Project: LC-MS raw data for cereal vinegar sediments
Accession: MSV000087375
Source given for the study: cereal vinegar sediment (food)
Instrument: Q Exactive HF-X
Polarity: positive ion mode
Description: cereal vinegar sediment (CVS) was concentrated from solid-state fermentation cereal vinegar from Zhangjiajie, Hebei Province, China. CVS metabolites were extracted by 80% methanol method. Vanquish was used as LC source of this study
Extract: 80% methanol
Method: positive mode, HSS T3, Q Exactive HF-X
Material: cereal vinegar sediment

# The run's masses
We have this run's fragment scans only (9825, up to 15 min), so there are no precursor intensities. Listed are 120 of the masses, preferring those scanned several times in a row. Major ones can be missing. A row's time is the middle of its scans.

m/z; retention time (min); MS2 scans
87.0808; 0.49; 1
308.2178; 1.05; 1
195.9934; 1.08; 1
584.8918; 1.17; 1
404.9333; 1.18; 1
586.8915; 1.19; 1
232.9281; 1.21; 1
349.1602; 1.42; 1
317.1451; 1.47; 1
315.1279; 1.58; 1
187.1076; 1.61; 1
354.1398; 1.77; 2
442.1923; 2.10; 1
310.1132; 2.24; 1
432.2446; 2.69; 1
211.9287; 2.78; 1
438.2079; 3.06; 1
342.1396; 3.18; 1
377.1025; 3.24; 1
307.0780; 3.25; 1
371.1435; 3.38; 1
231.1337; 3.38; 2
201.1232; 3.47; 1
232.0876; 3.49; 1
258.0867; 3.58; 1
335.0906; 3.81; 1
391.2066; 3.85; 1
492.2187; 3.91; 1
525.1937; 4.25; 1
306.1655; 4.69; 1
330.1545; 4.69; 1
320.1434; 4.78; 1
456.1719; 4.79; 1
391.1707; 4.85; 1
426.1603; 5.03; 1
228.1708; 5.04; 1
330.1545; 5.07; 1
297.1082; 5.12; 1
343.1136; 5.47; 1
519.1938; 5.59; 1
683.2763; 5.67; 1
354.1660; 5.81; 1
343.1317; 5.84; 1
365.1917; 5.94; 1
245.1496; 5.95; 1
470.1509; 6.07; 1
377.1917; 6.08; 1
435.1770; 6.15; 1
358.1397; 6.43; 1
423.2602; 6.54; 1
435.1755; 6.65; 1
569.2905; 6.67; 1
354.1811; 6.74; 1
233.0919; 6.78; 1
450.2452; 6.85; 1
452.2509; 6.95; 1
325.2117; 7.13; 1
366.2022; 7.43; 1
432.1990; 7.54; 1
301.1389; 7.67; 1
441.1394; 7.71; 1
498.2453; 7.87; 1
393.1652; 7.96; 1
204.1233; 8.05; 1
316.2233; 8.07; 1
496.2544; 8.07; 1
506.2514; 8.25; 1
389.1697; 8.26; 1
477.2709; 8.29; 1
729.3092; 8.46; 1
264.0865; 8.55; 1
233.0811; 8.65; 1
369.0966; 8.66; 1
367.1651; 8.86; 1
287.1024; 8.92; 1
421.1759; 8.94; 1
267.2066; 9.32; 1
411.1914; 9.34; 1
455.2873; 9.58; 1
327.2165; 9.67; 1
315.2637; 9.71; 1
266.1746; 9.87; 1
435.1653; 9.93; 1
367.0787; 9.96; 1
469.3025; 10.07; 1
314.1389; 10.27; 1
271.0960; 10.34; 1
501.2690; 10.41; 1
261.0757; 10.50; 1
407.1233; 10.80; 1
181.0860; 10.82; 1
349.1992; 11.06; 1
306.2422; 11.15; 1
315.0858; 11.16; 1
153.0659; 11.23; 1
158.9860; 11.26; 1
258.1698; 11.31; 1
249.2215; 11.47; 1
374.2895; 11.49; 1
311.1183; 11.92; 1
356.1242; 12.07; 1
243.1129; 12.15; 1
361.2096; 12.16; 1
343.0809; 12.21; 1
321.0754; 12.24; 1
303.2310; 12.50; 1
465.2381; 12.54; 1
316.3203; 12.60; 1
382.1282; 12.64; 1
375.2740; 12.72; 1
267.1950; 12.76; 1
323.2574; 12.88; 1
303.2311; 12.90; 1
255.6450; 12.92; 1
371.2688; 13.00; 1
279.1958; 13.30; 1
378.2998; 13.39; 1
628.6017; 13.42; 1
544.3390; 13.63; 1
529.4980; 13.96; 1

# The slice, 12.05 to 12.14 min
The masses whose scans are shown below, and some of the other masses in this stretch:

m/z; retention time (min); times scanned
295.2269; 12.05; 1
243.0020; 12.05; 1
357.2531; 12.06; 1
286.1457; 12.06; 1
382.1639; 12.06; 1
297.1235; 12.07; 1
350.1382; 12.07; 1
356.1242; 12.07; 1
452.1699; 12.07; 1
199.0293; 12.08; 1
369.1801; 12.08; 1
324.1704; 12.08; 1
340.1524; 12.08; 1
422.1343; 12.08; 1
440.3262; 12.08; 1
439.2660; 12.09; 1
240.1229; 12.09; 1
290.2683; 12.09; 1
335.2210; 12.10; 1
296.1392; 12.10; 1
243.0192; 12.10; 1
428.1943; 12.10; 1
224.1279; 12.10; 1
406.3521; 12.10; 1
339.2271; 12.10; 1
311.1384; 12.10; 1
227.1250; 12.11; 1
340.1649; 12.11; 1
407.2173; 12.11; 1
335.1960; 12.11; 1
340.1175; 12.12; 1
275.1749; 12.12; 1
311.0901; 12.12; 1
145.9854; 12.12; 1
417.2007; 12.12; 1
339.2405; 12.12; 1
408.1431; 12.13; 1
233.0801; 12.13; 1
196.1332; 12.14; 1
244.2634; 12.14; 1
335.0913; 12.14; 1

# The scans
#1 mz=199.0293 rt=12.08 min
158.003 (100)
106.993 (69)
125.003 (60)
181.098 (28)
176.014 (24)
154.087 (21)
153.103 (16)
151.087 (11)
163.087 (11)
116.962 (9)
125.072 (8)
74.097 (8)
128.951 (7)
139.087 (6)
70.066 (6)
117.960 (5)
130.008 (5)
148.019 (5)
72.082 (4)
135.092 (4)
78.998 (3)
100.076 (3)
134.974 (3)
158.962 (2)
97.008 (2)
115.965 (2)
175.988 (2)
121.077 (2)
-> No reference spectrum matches. No formula scored well.

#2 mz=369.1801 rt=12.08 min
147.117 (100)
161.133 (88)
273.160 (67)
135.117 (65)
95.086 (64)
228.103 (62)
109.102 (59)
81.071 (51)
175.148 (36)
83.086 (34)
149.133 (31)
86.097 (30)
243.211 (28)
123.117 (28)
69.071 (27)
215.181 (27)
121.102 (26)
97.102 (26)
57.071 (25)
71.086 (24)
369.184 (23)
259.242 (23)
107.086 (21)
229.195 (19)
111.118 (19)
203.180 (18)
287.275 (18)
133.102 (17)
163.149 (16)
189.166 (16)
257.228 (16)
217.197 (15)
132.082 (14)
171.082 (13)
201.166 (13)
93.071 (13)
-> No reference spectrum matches. Ranked ion formulas (unconfirmed): C21H25N2O4+, score 0.32. Small ions: 163.149 C12H19+, 161.133 C12H17+, 149.133 C11H17+, 147.117 C11H15+, 135.117 C10H15+, 133.102 C10H13+, 132.082 C9H10N+, 123.117 C9H15+, 121.102 C9H13+, 111.118 C8H15+, 109.102 C8H13+, 107.086 C8H11+, 97.102 C7H13+, 95.086 C7H11+, 93.071 C7H9+, 86.097 C5H12N+, 83.086 C6H11+, 81.071 C6H9+, 71.086 C5H11+, 69.071 C5H9+, 57.071 C4H9+.

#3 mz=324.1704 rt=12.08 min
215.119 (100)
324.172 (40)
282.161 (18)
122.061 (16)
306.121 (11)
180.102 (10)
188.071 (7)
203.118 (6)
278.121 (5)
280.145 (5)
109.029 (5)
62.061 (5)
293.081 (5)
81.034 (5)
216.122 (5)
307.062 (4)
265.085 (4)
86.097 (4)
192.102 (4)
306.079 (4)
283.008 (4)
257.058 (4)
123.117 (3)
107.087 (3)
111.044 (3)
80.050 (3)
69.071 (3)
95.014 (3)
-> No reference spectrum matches. Ranked ion formulas (unconfirmed): C19H22N3O2+, score 0.82. If right, neutral C19H21N3O2, [M+H]+. If C19H22N3O2+: fragment formulas: 282.161 C17H20N3O+, 280.145 C17H18N3O+, 215.119 C13H15N2O+, 203.118 C12H15N2O+, 188.071 C11H10NO2+, 180.102 C10H14NO2+, 122.061 C7H8NO+, 109.029 C6H5O2+, 81.034 C5H5O+, 62.061 C2H8NO+. Mass differences fit C2H2O to 282.161.

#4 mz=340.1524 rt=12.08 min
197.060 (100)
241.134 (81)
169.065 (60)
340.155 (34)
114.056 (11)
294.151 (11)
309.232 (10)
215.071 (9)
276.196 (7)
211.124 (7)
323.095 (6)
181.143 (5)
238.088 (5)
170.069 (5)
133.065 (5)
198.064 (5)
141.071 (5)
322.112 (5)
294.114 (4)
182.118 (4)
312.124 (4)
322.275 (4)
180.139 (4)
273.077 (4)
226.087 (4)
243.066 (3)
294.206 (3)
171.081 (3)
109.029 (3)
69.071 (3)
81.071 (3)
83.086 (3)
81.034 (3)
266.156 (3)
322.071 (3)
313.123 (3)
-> Best ion formula, uncertain: C20H22NO4+. (p = 0.75).
Peak assignments:
  114.056: C5H8NO2+
  133.065: C9H9O+
  141.071: C11H9+
  169.065: C12H9O+
  182.118: C10H16NO2+
  197.060: C13H9O2+
  215.071: C13H11O3+
  238.088: C15H12NO2+
  294.114: C18H16NO3+
  294.151: C19H20NO2+
  340.155: C20H22NO4+ (precursor)

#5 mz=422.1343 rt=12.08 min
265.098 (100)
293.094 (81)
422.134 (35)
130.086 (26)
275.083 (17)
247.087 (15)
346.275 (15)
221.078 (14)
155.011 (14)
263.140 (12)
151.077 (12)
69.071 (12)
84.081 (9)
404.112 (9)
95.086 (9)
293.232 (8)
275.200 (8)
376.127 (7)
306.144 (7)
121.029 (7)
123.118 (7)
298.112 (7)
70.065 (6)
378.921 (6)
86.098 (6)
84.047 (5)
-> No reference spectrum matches. No formula scored well. Mass differences fit C5H7NO3 to 293.094. Small ions: 151.077 C9H11O2+, 123.118 C9H15+, 95.086 C7H11+, 84.081 C5H10N+, 70.065 C4H8N+, 69.071 C5H9+.

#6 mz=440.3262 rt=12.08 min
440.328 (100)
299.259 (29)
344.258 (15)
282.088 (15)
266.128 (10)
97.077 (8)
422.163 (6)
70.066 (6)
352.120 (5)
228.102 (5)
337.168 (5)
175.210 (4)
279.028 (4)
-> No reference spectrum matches. No formula scored well. Small ions: 97.077 C5H9N2+, 70.066 C4H8N+.

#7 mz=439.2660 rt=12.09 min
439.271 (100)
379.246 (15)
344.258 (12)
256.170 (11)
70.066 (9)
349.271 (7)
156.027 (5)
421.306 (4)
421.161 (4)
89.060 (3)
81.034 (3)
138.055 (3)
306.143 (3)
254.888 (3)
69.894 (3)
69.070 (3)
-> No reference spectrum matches. No formula scored well. Mass differences fit C2H4O2 to 379.246. Small ions: 138.055 C7H8NO2+, 89.060 C4H9O2+, 81.034 C5H5O+, 70.066 C4H8N+, 69.070 C5H9+.

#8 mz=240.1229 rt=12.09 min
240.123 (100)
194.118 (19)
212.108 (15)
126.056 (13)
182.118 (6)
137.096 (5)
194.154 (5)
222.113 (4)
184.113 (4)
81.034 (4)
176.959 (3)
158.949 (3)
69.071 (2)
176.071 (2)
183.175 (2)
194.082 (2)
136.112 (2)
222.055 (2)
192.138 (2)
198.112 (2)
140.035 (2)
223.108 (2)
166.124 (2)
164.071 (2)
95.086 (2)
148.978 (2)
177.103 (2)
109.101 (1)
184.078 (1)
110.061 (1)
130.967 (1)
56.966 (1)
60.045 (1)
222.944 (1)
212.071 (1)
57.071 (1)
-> The ion is C12H18NO4+. (p = 0.96).
Peak assignments:
  57.071: C4H9+
  60.045: C2H6NO+
  69.071: C5H9+
  81.034: C5H5O+
  95.086: C7H11+
  109.101: C8H13+
  110.061: C6H8NO+
  126.056: C6H8NO2+
  136.112: C9H14N+
  137.096: C9H13O+
  140.035: C6H6NO3+
  164.071: C9H10NO2+
  166.124: C10H16NO+
  176.071: C10H10NO2+
  182.118: C10H16NO2+
  194.082: C10H12NO3+
  194.118: C11H16NO2+
  222.113: C12H16NO3+
  240.123: C12H18NO4+ (precursor)

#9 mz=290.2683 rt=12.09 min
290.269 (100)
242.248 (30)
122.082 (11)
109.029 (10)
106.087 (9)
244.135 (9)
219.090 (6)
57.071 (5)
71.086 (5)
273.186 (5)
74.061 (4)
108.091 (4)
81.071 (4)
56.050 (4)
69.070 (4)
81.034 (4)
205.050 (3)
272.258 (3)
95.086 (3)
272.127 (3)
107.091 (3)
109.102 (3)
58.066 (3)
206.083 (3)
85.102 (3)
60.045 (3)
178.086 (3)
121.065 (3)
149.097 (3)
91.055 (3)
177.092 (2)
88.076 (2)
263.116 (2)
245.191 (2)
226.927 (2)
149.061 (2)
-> Best ion formula, uncertain: C16H36NO3+. (p = 0.66).
Peak assignments:
  56.050: C3H6N+
  57.071: C4H9+
  58.066: C3H8N+
  60.045: C2H6NO+
  69.070: C5H9+
  71.086: C5H11+
  74.061: C3H8NO+
  81.034: C5H5O+
  81.071: C6H9+
  85.102: C6H13+
  88.076: C4H10NO+
  91.055: C7H7+
  95.086: C7H11+
  106.087: C4H12NO2+
  109.102: C8H13+
  122.082: C4H12NO3+
  242.248: C15H32NO+
  290.269: C16H36NO3+ (precursor)
Ranked candidates for C16H32O3 [M+NH4]+:
  16-hydroxypalmitic acid, O=C(O)CCCCCCCCCCCCCCCO 0.19
  hydroxyhexadecanoate, CCCCCCCCCCCCCCC(O)C(=O)O 0.03
  none of these 0.78

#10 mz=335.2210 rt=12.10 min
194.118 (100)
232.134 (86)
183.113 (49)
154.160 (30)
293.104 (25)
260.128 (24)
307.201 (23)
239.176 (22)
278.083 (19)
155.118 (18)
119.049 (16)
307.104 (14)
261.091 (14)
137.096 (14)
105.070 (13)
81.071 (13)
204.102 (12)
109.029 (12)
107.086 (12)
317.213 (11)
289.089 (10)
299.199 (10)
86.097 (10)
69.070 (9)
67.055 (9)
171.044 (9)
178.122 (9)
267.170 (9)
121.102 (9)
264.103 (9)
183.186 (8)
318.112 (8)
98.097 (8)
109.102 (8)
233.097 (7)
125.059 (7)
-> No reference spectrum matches. No formula scored well. Mass differences fit H2O to 317.213. Small ions: 154.160 C10H20N+, 137.096 C9H13O+, 121.102 C9H13+, 109.102 C8H13+, 109.029 C6H5O2+, 107.086 C8H11+, 105.070 C8H9+, 98.097 C6H12N+, 86.097 C5H12N+, 81.071 C6H9+, 69.070 C5H9+, 67.055 C5H7+.

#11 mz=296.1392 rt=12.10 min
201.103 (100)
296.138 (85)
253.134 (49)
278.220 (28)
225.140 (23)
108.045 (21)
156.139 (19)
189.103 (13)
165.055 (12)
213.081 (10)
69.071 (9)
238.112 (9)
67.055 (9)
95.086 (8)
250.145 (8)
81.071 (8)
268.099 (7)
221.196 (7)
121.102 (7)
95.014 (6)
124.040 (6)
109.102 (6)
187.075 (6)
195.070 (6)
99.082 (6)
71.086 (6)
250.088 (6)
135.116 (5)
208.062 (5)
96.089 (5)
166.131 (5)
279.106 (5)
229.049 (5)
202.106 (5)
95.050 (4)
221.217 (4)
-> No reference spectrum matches. Ranked ion formulas (unconfirmed): C17H18N3O2+, score 0.58. If right, neutral C17H17N3O2, [M+H]+. If C17H18N3O2+: assigned ions: 253.134 C16H17N2O+, 250.088 C16H12NO2+, 225.140 C15H17N2+, 201.103 C12H13N2O+, 189.103 C11H13N2O+, 187.075 C12H11O2+, 124.040 C6H6NO2+, 121.102 C9H13+, 109.102 C8H13+, 108.045 C6H6NO+, 99.082 C6H11O+, 95.086 C7H11+, 95.050 C6H7O+, 95.014 C5H3O2+, 81.071 C6H9+, 71.086 C5H11+, 69.071 C5H9+, 67.055 C5H7+. Mass differences fit HNCO to 253.134.

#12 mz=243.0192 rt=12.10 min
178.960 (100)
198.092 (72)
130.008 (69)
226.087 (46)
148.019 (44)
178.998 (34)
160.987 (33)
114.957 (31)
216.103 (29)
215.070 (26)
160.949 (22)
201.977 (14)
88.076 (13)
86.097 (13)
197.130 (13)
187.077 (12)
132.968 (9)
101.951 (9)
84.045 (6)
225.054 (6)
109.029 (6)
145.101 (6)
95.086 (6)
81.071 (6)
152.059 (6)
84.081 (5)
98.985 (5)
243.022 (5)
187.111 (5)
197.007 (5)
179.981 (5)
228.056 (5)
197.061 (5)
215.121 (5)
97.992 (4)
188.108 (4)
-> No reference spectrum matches. No formula scored well. Small ions: 109.029 C6H5O2+, 84.045 C4H6NO+.

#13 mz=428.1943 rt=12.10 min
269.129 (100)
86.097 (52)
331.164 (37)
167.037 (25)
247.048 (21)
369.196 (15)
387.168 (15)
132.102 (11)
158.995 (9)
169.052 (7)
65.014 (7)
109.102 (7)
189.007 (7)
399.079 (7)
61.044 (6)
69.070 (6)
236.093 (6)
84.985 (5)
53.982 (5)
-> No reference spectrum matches. No formula scored well. Small ions: 169.052 C9H5N4+, 109.102 C8H13+, 86.097 C5H12N+, 69.070 C5H9+.

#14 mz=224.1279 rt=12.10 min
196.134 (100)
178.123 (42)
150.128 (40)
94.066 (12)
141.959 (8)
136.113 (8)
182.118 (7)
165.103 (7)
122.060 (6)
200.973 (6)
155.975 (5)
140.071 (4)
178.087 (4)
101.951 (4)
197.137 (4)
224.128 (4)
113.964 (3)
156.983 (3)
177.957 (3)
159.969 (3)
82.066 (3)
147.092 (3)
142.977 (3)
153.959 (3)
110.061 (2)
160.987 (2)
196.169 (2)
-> The ion is C12H18NO3+. (p = 1.00). Likely class: Carboxylic acids and derivatives.
Peak assignments:
  94.066: C6H8N+
  122.060: C7H8NO+
  136.113: C9H14N+
  140.071: C7H10NO2+
  150.128: C10H16N+
  178.087: C10H12NO2+
  178.123: C11H16NO+
  182.118: C10H16NO2+
  196.134: C11H18NO2+
  224.128: C12H18NO3+ (precursor)

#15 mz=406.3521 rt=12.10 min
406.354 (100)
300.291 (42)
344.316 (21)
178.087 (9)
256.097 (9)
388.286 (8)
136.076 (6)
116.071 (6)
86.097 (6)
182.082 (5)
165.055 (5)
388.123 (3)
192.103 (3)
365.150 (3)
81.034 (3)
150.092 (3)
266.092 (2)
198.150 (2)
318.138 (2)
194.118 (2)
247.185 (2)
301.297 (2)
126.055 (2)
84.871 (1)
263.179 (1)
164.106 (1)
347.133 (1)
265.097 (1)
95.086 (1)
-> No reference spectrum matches. Ranked ion formulas (unconfirmed): C22H48NO5+, score 0.76. If C22H48NO5+: assigned product ions: 344.316 C20H42NO3+, 300.291 C18H38NO2+, 198.150 C11H20NO2+, 150.092 C9H12NO+, 81.034 C5H5O+.

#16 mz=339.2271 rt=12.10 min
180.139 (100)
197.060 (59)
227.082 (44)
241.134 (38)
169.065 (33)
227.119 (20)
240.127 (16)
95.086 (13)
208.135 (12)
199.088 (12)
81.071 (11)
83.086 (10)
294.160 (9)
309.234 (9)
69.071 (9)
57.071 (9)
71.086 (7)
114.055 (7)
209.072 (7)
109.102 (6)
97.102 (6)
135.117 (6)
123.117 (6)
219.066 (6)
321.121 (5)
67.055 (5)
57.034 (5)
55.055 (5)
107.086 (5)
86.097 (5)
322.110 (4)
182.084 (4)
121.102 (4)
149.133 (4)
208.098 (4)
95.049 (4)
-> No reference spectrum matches. No formula scored well. Small ions: 135.117 C10H15+, 123.117 C9H15+, 114.055 C5H8NO2+, 109.102 C8H13+, 97.102 C7H13+, 95.086 C7H11+, 83.086 C6H11+, 81.071 C6H9+, 71.086 C5H11+, 69.071 C5H9+, 67.055 C5H7+, 57.071 C4H9+.

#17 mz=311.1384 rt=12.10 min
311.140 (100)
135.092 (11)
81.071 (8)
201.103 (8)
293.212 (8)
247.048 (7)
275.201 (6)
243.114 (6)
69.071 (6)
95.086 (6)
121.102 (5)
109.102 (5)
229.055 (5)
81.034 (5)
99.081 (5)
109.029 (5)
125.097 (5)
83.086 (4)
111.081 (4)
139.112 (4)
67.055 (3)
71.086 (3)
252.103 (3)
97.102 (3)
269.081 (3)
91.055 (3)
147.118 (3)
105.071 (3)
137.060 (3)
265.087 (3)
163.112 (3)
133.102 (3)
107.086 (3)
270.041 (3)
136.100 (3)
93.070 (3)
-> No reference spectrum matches. Ranked ion formulas (unconfirmed): C18H19N2O3+, score 0.18. Small ions: 163.112 C11H15O+, 147.118 C11H15+, 139.112 C9H15O+, 135.092 C8H11N2+, 133.102 C10H13+, 125.097 C8H13O+, 121.102 C9H13+, 109.102 C8H13+, 109.029 C6H5O2+, 107.086 C8H11+, 105.071 C8H9+, 99.081 C6H11O+, 97.102 C7H13+, 95.086 C7H11+, 93.070 C7H9+, 91.055 C7H7+, 83.086 C6H11+, 81.071 C6H9+, 81.034 C5H5O+, 71.086 C5H11+, 69.071 C5H9+, 67.055 C5H7+.

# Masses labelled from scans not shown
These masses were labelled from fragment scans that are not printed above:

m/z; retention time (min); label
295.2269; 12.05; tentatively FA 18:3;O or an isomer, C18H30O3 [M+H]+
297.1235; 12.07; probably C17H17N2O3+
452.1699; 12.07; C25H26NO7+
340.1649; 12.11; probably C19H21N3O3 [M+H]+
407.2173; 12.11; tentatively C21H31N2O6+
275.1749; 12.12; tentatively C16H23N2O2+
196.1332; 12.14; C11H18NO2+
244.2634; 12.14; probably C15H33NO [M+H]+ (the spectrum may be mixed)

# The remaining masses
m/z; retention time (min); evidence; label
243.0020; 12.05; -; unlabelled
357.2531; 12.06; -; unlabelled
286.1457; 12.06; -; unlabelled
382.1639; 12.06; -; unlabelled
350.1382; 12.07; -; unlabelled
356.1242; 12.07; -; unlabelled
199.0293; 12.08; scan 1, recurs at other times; unlabelled (perhaps background, or a peak's tail)
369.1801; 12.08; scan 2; unlabelled
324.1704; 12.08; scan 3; unlabelled
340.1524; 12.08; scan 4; tentatively C20H22NO4+
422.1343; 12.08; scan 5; unlabelled
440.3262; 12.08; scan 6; unlabelled
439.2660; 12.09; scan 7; unlabelled
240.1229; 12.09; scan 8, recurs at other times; C12H18NO4+ (perhaps background, or a peak's tail)
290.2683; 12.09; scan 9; tentatively C16H36NO3+
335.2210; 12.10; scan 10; unlabelled
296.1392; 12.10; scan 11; unlabelled
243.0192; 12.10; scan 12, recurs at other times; unlabelled (perhaps background, or a peak's tail)
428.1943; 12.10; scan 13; unlabelled
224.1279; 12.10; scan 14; C12H18NO3+
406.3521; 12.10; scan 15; unlabelled
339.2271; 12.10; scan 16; unlabelled
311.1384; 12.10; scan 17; unlabelled
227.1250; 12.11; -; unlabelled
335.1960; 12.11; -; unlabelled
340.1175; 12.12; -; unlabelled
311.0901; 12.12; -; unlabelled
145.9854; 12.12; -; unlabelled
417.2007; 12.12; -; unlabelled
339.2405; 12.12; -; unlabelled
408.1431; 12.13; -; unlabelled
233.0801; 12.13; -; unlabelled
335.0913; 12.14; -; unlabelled